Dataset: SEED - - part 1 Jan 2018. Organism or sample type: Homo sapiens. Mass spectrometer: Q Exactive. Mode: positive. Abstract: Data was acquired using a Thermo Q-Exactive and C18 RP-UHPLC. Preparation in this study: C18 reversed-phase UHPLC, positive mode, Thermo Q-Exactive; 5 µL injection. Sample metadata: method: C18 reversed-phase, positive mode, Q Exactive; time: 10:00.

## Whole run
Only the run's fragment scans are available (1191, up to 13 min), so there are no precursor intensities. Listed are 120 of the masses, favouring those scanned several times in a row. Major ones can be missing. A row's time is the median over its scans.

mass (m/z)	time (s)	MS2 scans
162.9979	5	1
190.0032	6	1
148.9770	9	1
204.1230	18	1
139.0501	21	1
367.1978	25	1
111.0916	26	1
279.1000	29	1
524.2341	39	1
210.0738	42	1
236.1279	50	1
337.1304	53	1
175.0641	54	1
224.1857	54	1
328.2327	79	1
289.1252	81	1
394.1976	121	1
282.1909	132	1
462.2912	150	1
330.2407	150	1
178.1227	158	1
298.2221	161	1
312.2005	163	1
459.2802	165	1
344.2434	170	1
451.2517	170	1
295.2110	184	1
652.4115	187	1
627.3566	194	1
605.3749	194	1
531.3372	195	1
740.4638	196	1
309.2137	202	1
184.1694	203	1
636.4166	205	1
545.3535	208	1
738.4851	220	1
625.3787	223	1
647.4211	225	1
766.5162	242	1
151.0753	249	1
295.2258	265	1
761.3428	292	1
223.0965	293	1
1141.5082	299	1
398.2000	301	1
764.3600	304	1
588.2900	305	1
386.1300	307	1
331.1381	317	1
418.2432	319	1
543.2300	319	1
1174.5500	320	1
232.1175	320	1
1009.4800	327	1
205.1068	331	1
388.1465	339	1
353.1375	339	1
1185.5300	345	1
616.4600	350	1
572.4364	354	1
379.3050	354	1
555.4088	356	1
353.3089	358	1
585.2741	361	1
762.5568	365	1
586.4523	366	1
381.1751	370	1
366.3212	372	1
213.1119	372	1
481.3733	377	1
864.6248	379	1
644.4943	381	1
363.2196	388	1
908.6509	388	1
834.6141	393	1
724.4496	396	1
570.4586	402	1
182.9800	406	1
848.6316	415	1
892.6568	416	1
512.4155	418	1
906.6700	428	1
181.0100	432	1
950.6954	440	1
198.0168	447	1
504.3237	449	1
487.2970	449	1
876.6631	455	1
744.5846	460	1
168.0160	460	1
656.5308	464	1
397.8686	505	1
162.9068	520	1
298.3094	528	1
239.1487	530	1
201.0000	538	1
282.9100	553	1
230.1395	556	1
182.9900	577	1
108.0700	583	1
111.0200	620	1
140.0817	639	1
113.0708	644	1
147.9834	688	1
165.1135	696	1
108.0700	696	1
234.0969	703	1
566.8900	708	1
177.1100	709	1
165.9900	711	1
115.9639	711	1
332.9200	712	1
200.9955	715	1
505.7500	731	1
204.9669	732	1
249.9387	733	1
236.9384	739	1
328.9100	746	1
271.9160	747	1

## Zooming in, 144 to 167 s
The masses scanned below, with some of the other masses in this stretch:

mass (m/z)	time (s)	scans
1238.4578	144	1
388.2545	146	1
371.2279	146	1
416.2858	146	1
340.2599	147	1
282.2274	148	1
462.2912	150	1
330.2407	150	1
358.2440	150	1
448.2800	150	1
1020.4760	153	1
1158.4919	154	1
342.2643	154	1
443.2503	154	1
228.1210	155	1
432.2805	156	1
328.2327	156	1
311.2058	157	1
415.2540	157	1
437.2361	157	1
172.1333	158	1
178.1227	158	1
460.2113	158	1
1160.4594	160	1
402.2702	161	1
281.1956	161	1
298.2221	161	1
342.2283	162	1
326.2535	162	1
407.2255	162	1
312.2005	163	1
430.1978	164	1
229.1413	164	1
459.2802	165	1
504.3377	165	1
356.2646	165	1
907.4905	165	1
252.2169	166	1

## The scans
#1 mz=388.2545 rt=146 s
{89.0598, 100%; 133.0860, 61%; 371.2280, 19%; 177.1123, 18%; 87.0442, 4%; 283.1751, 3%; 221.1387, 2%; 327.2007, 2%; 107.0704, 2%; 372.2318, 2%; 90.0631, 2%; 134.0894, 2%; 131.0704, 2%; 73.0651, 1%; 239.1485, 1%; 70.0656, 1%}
Best structure, with high confidence: Octaethylene glycol, OCCOCCOCCOCCOCCOCCOCCOCCO (C16H34O9, [M+NH4]+). Confidence 0.90. Class: Organooxygen compounds.
Peaks: 371.2280 C16H35O9+ (NH3 lost) | 177.1123 C8H17O4+ | 133.0860 C6H13O3+ | 89.0598 C4H9O2+
Chance of each structure for C16H34O9 [M+NH4]+: Octaethylene glycol, OCCOCCOCCOCCOCCOCCOCCOCCO 0.90 | none of these 0.10

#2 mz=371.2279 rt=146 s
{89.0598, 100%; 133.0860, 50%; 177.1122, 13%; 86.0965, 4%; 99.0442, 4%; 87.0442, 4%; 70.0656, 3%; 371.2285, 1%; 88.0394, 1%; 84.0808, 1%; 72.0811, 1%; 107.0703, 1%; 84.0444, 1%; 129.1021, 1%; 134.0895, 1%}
Elutes with scan 1, and together they fit one molecule, C16H34O9, as [M+NH4]+ there and [M+H]+ here. Best structure, with high confidence: Octaethylene glycol, OCCOCCOCCOCCOCCOCCOCCOCCO (C16H34O9, [M+H]+). Confidence 0.91. Class: Organooxygen compounds.
Peaks: 371.2285 C16H35O9+ precursor | 177.1122 C8H17O4+ (C8H18O5 lost) | 133.0860 C6H13O3+ | 89.0598 C4H9O2+
Chance of each structure for C16H34O9 [M+H]+: Octaethylene glycol, OCCOCCOCCOCCOCCOCCOCCOCCO 0.91 | none of these 0.09

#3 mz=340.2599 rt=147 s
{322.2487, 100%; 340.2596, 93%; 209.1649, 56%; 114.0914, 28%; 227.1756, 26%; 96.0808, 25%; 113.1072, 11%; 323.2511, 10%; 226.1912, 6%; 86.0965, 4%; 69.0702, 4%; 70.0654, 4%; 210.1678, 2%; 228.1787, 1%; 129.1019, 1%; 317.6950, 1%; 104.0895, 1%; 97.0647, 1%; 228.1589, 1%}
[M+H]+ of C18H33N3O3, probably O=C1CCCCCNC(=O)CCCCCNC(=O)CCCCCN1. Confidence 0.75.
Peaks: 340.2596 C18H34N3O3+ precursor | 322.2487 C18H32N3O2+ (H2O lost) | 227.1756 C12H23N2O2+ (C6H11NO lost) | 226.1912 C12H24N3O+ (C6H10O2 lost) | 209.1649 C12H21N2O+ (C6H13NO2 lost) | 114.0914 C6H12NO+ | 113.1072 C6H13N2+ | 96.0808 C6H10N+ | 86.0965 C5H12N+ | 69.0702 C5H9+
Chance of each structure for C18H33N3O3 [M+H]+: O=C1CCCCCNC(=O)CCCCCNC(=O)CCCCCN1 0.75 | none of these 0.25

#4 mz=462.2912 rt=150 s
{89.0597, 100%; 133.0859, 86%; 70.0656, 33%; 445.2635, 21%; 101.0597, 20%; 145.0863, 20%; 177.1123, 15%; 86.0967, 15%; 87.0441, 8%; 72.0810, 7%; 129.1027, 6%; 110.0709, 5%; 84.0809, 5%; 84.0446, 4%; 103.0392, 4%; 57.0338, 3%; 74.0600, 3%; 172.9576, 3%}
The ion is C19H44NO11+. Confidence 0.99. Class: Glycerolipids.
Peaks: 445.2635 C19H41O11+ (NH3 lost) | 177.1123 C8H17O4+ | 145.0863 C7H13O3+ | 133.0859 C6H13O3+ | 101.0597 C5H9O2+ | 89.0597 C4H9O2+ | 87.0441 C4H7O2+

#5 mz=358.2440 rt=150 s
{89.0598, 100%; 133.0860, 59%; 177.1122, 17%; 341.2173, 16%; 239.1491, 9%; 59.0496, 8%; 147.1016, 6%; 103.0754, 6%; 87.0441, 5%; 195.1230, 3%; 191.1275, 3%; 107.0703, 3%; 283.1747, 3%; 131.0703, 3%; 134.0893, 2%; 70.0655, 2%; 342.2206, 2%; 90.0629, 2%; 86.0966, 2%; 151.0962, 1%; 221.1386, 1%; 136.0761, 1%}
C15H36NO8+; most likely C15H32O8 as [M+NH4]+. No structure assigned. Confidence 1.00. Class: Organooxygen compounds.
Peaks: 341.2173 C15H33O8+ (NH3 lost) | 239.1491 C10H23O6+ (C5H13NO2 lost) | 177.1122 C8H17O4+ | 147.1016 C7H15O3+ | 133.0860 C6H13O3+ | 103.0754 C5H11O2+ | 89.0598 C4H9O2+ | 87.0441 C4H7O2+ | 59.0496 C3H7O+

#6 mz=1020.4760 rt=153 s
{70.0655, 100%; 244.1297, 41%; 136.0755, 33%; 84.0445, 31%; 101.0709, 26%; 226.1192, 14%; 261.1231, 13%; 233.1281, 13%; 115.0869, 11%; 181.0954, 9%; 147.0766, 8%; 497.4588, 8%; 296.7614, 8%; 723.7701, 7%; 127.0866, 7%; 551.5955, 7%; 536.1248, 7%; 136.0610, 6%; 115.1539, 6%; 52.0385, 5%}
Ion formula probably C48H66N11O14+. Confidence 0.56.
Peaks: 261.1231 C14H17N2O3+ | 233.1281 C13H17N2O2+ | 226.1192 C10H16N3O3+ | 147.0766 C5H11N2O3+ | 136.0755 C8H10NO+ | 127.0866 C6H11N2O+ | 115.0869 C5H11N2O+ | 101.0709 C4H9N2O+ | 84.0445 C4H6NO+ | 70.0655 C4H8N+

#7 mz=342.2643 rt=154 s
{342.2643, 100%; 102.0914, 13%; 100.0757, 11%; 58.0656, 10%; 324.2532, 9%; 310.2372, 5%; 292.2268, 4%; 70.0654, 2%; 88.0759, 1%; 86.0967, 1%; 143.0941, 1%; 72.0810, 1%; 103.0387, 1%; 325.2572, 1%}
Ion formula probably C19H36NO4+. Confidence 0.80.
Peaks: 342.2643 C19H36NO4+ precursor | 324.2532 C19H34NO3+ (H2O lost) | 310.2372 C18H32NO3+ (CH4O lost) | 292.2268 C18H30NO2+ | 103.0387 C4H7O3+ | 102.0914 C5H12NO+ | 100.0757 C5H10NO+ | 88.0759 C4H10NO+ | 86.0967 C5H12N+ | 72.0810 C4H10N+ | 70.0654 C4H8N+ | 58.0656 C3H8N+

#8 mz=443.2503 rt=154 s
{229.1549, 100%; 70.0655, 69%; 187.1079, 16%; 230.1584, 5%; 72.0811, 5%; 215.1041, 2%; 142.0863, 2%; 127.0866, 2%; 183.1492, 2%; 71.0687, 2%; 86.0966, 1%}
C20H35N4O7+; most likely C20H34N4O7 as [M+H]+. No structure assigned. Confidence 1.00.
Peaks: 229.1549 C11H21N2O3+ | 187.1079 C8H15N2O3+ | 72.0811 C4H10N+ | 70.0655 C4H8N+
Chance of each structure for C20H34N4O7 [M+H]+: CC(C)CC(NC(=O)C1CCCN1C(=O)C(NC(=O)C(N)CC(=O)O)C(C)C)C(=O)O (in silico) 0.07 | CCC(C)C(NC(=O)C1CCCN1C(=O)C(NC(=O)C(N)CC(=O)O)C(C)C)C(=O)O (in silico) 0.04 | none of these 0.89

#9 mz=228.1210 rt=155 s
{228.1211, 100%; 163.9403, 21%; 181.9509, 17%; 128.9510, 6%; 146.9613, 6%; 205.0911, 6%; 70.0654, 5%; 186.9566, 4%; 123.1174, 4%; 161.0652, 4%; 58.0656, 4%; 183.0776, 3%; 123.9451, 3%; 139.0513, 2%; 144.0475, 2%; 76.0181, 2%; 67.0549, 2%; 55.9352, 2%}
The ion is C9H19NNaO4+. Another ion of the same compound would help confirm this.

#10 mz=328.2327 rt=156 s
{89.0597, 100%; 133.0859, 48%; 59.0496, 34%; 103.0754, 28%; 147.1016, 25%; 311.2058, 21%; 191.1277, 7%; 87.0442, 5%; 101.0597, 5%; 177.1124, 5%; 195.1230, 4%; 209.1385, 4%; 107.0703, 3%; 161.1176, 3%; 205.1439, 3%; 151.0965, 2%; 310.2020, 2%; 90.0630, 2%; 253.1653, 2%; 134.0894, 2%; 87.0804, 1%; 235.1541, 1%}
C14H34NO7+; most likely C14H30O7 as [M+NH4]+. No structure assigned. Confidence 0.98. Class: Organooxygen compounds.
Peaks: 311.2058 C14H31O7+ (NH3 lost) | 195.1230 C8H19O5+ (C6H15NO2 lost) | 177.1124 C8H17O4+ | 147.1016 C7H15O3+ | 133.0859 C6H13O3+ | 103.0754 C5H11O2+ | 101.0597 C5H9O2+ | 89.0597 C4H9O2+ | 87.0442 C4H7O2+ | 59.0496 C3H7O+
Chance of each structure for C14H30O7 [M+NH4]+: OCCCOCCOCCOCCOCCOCCCO 0.10 | OCCCOCCCOCCOCCOCCOCCO (in silico) 0.05 | CC(O)COC(C)COCCOCCOCCOCCO (in silico) 0.04 | none of these 0.81

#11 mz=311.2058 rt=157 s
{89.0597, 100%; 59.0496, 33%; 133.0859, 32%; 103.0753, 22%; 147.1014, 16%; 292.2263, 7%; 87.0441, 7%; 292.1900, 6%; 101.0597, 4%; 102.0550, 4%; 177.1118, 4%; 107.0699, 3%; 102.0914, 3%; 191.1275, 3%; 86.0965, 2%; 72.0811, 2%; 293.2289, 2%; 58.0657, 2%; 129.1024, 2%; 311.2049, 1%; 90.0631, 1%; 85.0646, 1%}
Elutes with scan 10, and the two masses fit one molecule, C14H30O7, as [M+NH4]+ there and [M+H]+ here. That would make the ion C14H31O7+.
Peaks: 311.2049 C14H31O7+ precursor | 147.1014 C7H15O3+ (C7H16O4 lost) | 133.0859 C6H13O3+ (C8H18O4 lost) | 103.0753 C5H11O2+ | 101.0597 C5H9O2+ | 89.0597 C4H9O2+ | 87.0441 C4H7O2+ | 59.0496 C3H7O+
Chance of each structure for C14H30O7 [M+H]+: CC(O)COC(C)COCCOCCOCCOCCO (in silico) 0.08 | CC(CO)OCC(C)OCCOCCOCCOCCO (in silico) 0.07 | CC(O)COCCOCCOCCOCCOCC(C)O (in silico) 0.03 | none of these 0.82

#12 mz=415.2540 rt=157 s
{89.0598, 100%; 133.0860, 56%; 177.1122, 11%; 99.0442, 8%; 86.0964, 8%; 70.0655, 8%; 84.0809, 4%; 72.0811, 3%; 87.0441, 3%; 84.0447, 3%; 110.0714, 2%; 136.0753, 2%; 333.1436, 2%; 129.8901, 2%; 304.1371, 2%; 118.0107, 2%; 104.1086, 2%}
[M+H]+ of C18H38O10, probably Nonaethylene glycol, OCCOCCOCCOCCOCCOCCOCCOCCOCCO. Confidence 0.90. Class: Organooxygen compounds.
Peaks: 177.1122 C8H17O4+ | 133.0860 C6H13O3+ | 99.0442 C5H7O2+ | 89.0598 C4H9O2+
Chance of each structure for C18H38O10 [M+H]+: Nonaethylene glycol, OCCOCCOCCOCCOCCOCCOCCOCCOCCO 0.90 | none of these 0.10

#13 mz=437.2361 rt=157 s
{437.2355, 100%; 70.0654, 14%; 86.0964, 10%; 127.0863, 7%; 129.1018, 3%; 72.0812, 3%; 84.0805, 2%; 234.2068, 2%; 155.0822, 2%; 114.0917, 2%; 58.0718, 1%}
Appears at about the same time as scan 12, and together they fit one molecule, C18H38O10, as [M+H]+ there and [M+Na]+ here. From this scan alone: Fragments with one fitting formula: 114.0917 C6H12NO+, 86.0964 C5H12N+, 84.0805 C5H10N+, 72.0812 C4H10N+, 70.0654 C4H8N+.

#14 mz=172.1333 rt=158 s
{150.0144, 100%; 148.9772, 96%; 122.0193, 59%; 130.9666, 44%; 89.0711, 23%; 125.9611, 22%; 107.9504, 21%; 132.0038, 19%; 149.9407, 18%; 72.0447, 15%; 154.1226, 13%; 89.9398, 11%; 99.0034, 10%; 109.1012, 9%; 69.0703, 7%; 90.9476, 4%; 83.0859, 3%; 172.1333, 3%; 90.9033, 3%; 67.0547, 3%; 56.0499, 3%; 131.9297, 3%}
The ion is C9H18NO2+. Some main peaks are unassigned, so the spectrum may be mixed.

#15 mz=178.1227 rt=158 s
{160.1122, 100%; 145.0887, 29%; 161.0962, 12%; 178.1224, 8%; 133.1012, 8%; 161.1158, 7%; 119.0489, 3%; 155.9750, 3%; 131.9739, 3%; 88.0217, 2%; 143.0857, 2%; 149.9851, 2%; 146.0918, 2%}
C11H16NO+; most likely C11H15NO as [M+H]+. No structure assigned. Confidence 0.99. Class: Organooxygen compounds.
Peaks: 178.1224 C11H16NO+ precursor | 161.0962 C11H13O+ (NH3 lost) | 160.1122 C11H14N+ (H2O lost) | 145.0887 C10H11N+• | 133.1012 C10H13+ (CH3NO lost)

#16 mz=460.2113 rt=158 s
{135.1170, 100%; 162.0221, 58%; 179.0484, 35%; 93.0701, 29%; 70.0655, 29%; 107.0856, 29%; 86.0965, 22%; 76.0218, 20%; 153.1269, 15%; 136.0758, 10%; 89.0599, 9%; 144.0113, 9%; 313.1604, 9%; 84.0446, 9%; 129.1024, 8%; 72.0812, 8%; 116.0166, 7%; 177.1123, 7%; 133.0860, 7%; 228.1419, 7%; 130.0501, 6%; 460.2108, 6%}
C20H34N3O7S+; most likely C20H33N3O7S as [M+H]+. No structure assigned. Confidence 0.71. Class: Carboxylic acids and derivatives.
Peaks: 460.2108 C20H34N3O7S+ precursor | 228.1419 C12H22NOS+ | 177.1123 C8H17O4+ | 162.0221 C5H8NO3S+ | 153.1269 C10H17O+ | 144.0113 C5H6NO2S+ | 136.0758 C8H10NO+ | 135.1170 C10H15+ | 133.0860 C6H13O3+ | 130.0501 C5H8NO3+ | 129.1024 C6H13N2O+ | 116.0166 C4H6NOS+ | 107.0856 C8H11+ | 93.0701 C7H9+ | 89.0599 C4H9O2+ | 86.0965 C5H12N+ | 84.0446 C4H6NO+ | 76.0218 C2H6NS+ | 72.0812 C4H10N+ | 70.0655 C4H8N+

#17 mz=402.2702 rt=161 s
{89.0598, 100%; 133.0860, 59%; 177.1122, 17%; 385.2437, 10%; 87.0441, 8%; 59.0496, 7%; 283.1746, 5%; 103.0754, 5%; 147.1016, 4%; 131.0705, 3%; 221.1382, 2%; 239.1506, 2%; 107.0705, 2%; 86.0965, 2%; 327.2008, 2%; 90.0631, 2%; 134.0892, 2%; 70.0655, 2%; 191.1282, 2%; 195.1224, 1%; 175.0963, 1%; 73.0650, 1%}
C17H40NO9+; most likely C17H36O9 as [M+NH4]+. No structure assigned. Confidence 0.97. Class: Organooxygen compounds.
Peaks: 385.2437 C17H37O9+ (NH3 lost) | 283.1746 C12H27O7+ (C5H13NO2 lost) | 177.1122 C8H17O4+ | 133.0860 C6H13O3+ | 103.0754 C5H11O2+ | 89.0598 C4H9O2+ | 87.0441 C4H7O2+ | 59.0496 C3H7O+
Chance of each structure for C17H36O9 [M+NH4]+: COCCOCCOCCOCCOCCOCCOCCOCCO 0.23 | OCCOCCOCCOCCCOCCOCCOCCOCCO (in silico) 0.06 | OCCOCCOCCCOCCOCCOCCOCCOCCO (in silico) 0.03 | none of these 0.68

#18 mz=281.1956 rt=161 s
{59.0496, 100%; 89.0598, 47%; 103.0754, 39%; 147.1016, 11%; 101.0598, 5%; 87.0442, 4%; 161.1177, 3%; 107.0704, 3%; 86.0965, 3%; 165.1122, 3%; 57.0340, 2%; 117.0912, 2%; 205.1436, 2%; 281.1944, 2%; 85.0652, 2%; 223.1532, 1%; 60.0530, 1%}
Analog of 2,5,8,11,14-Pentaoxahexadecan-16-ol (COCCOCCOCCOCCOCCO); mass difference +28.0313, +C2H4. (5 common, 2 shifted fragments) Likely C13H28O6, observed as [M+H]+. The formula is firmer than the structure.
Peaks: 281.1944 C13H29O6+ precursor | 205.1436 C10H21O4+ (C3H8O2 lost) | 161.1177 C8H17O3+ (C5H12O3 lost) | 147.1016 C7H15O3+ (C6H14O3 lost) | 117.0912 C6H13O2+ (C7H16O4 lost) | 103.0754 C5H11O2+ (C8H18O4 lost) | 89.0598 C4H9O2+ (C9H20O4 lost) | 87.0442 C4H7O2+ | 59.0496 C3H7O+

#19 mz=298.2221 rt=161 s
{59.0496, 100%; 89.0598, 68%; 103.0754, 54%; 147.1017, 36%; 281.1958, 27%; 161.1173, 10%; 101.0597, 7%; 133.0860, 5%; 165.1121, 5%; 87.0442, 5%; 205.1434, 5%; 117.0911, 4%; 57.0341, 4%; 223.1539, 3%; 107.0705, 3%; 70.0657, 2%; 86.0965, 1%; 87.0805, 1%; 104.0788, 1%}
Elutes with scan 18, and together they fit one molecule, C13H28O6, as [M+H]+ there and [M+NH4]+ here. So this ion is probably C13H32NO6+.
Peaks: 281.1958 C13H29O6+ (NH3 lost) | 205.1434 C10H21O4+ | 165.1121 C7H17O4+ (C6H15NO2 lost) | 161.1173 C8H17O3+ | 147.1017 C7H15O3+ | 133.0860 C6H13O3+ | 103.0754 C5H11O2+ | 101.0597 C5H9O2+ | 89.0598 C4H9O2+ | 87.0442 C4H7O2+ | 59.0496 C3H7O+
Chance of each structure for C13H28O6 [M+NH4]+: COCCOCCCOCCOCCOCCOC (in silico) 0.09 | OCCCOCCCOCCCOCCOCCO (in silico) 0.03 | none of these 0.88

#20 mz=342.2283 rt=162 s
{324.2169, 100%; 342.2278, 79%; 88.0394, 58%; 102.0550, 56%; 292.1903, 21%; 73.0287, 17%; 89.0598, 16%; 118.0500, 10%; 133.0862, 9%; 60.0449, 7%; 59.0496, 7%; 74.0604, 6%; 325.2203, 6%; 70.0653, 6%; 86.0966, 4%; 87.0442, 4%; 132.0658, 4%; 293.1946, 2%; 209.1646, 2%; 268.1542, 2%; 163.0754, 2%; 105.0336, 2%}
Level 4: C18H31NO5 | [M+H]+.
Peaks: 342.2278 C18H32NO5+ precursor | 324.2169 C18H30NO4+ (H2O lost) | 292.1903 C17H26NO3+ | 118.0500 C4H8NO3+ | 102.0550 C4H8NO2+ | 88.0394 C3H6NO2+ | 86.0966 C5H12N+ | 74.0604 C3H8NO+ | 73.0287 C3H5O2+ | 70.0653 C4H8N+ | 60.0449 C2H6NO+ | 59.0496 C3H7O+

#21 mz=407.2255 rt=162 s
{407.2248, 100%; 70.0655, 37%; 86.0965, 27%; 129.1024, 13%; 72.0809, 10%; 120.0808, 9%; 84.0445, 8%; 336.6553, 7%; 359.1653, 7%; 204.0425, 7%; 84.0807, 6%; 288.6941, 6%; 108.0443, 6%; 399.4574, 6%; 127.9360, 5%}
Elutes with scan 17, and together they fit one molecule, C17H36O9, as [M+NH4]+ there and [M+Na]+ here. Going by this scan only: Fragments with one fitting formula: 129.1024 C6H13N2O+, 120.0808 C8H10N+, 86.0965 C5H12N+, 84.0807 C5H10N+, 84.0445 C4H6NO+, 72.0809 C4H10N+, 70.0655 C4H8N+.

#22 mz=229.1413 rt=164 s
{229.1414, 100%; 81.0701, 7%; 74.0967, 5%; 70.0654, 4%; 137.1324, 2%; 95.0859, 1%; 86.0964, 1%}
Fragments with one fitting formula: 86.0964 C5H12N+, 74.0967 C4H12N+, 70.0654 C4H8N+.

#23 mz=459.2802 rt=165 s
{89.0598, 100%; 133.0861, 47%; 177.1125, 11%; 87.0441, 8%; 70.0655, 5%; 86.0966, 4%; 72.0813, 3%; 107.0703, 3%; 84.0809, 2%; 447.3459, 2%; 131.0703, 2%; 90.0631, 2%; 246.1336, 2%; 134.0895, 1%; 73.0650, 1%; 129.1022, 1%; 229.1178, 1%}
Best structure, with high confidence: decaethylene glycol, OCCOCCOCCOCCOCCOCCOCCOCCOCCOCCO (C20H42O11, [M+H]+). Confidence 0.91.
Peaks: 177.1125 C8H17O4+ | 133.0861 C6H13O3+ | 89.0598 C4H9O2+ | 87.0441 C4H7O2+
Chance of each structure for C20H42O11 [M+H]+: decaethylene glycol, OCCOCCOCCOCCOCCOCCOCCOCCOCCOCCO 0.91 | none of these 0.09

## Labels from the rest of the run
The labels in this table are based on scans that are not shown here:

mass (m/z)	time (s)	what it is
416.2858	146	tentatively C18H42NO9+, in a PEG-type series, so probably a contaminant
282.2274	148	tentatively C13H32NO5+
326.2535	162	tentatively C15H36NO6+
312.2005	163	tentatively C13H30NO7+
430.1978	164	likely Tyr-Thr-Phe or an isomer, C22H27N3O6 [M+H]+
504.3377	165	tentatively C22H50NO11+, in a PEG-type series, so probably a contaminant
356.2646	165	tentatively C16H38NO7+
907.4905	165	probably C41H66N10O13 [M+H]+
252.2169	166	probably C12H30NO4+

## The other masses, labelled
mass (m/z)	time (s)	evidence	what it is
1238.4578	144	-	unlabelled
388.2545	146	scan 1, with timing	probably [M+NH4]+ of the molecule that gives 371.2279 (Octaethylene glycol), usually a lab contaminant
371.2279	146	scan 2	Octaethylene glycol, C16H34O9 [M+H]+, usually a lab contaminant
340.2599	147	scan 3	likely O=C1CCCCCNC(=O)CCCCCNC(=O)CCCCCN1, C18H33N3O3 [M+H]+, usually a lab contaminant
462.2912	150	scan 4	C19H44NO11+
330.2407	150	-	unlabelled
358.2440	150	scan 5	probably C15H32O8 [M+NH4]+, in a PEG-type series, so probably a contaminant
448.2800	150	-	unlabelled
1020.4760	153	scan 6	tentatively C48H66N11O14+
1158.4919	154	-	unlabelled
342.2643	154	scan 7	tentatively C19H36NO4+
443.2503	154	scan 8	probably C20H34N4O7 [M+H]+
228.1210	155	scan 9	probably C9H19NNaO4+
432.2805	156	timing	probably [M+NH4]+ of the molecule that gives 415.2540 (likely Nonaethylene glycol), usually a lab contaminant
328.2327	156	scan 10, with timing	probably [M+NH4]+ of the molecule that gives 311.2058 (C14H30O7), in a PEG-type series, so probably a contaminant
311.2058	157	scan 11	probably C14H30O7 [M+H]+, in a PEG-type series, so probably a contaminant
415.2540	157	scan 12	likely Nonaethylene glycol, C18H38O10 [M+H]+, usually a lab contaminant
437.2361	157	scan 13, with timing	probably [M+Na]+ of the molecule that gives 415.2540 (likely Nonaethylene glycol), usually a lab contaminant
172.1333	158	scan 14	probably C9H18NO2+ (the spectrum may be mixed)
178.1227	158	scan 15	probably C11H15NO [M+H]+
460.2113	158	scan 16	probably C20H33N3O7S [M+H]+
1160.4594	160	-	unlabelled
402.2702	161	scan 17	probably C17H36O9 [M+NH4]+, in a PEG-type series, so probably a contaminant
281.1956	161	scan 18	probably C13H28O6 [M+H]+
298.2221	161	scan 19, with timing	probably [M+NH4]+ of the molecule that gives 281.1956 (C13H28O6)
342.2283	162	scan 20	probably C18H31NO5 [M+H]+
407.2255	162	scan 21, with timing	probably [M+Na]+ of the molecule that gives 402.2702 (C17H36O9), in a PEG-type series, so probably a contaminant
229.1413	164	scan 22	unlabelled
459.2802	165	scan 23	decaethylene glycol, C20H42O11 [M+H]+, usually a lab contaminant

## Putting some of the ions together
- At 146 s, 2 masses probably come from one molecule, Octaethylene glycol (C16H34O9), usually a lab contaminant: 371.2279 [M+H]+ and 388.2545 [M+NH4]+.
- At 157 s, 2 masses probably come from one molecule, C14H30O7, in a PEG-type series, so probably a contaminant: 311.2058 [M+H]+ and 328.2327 [M+NH4]+.
- At 157 s, 3 masses probably come from one molecule, likely Nonaethylene glycol (C18H38O10), usually a lab contaminant: 415.2540 [M+H]+, 437.2361 [M+Na]+ and 432.2805 [M+NH4]+.
- At 161 s, 2 masses probably come from one molecule, C17H36O9, in a PEG-type series, so probably a contaminant: 402.2702 [M+NH4]+ and 407.2255 [M+Na]+.
- At 161 s, 2 masses probably come from one molecule, C13H28O6: 281.1956 [M+H]+ and 298.2221 [M+NH4]+.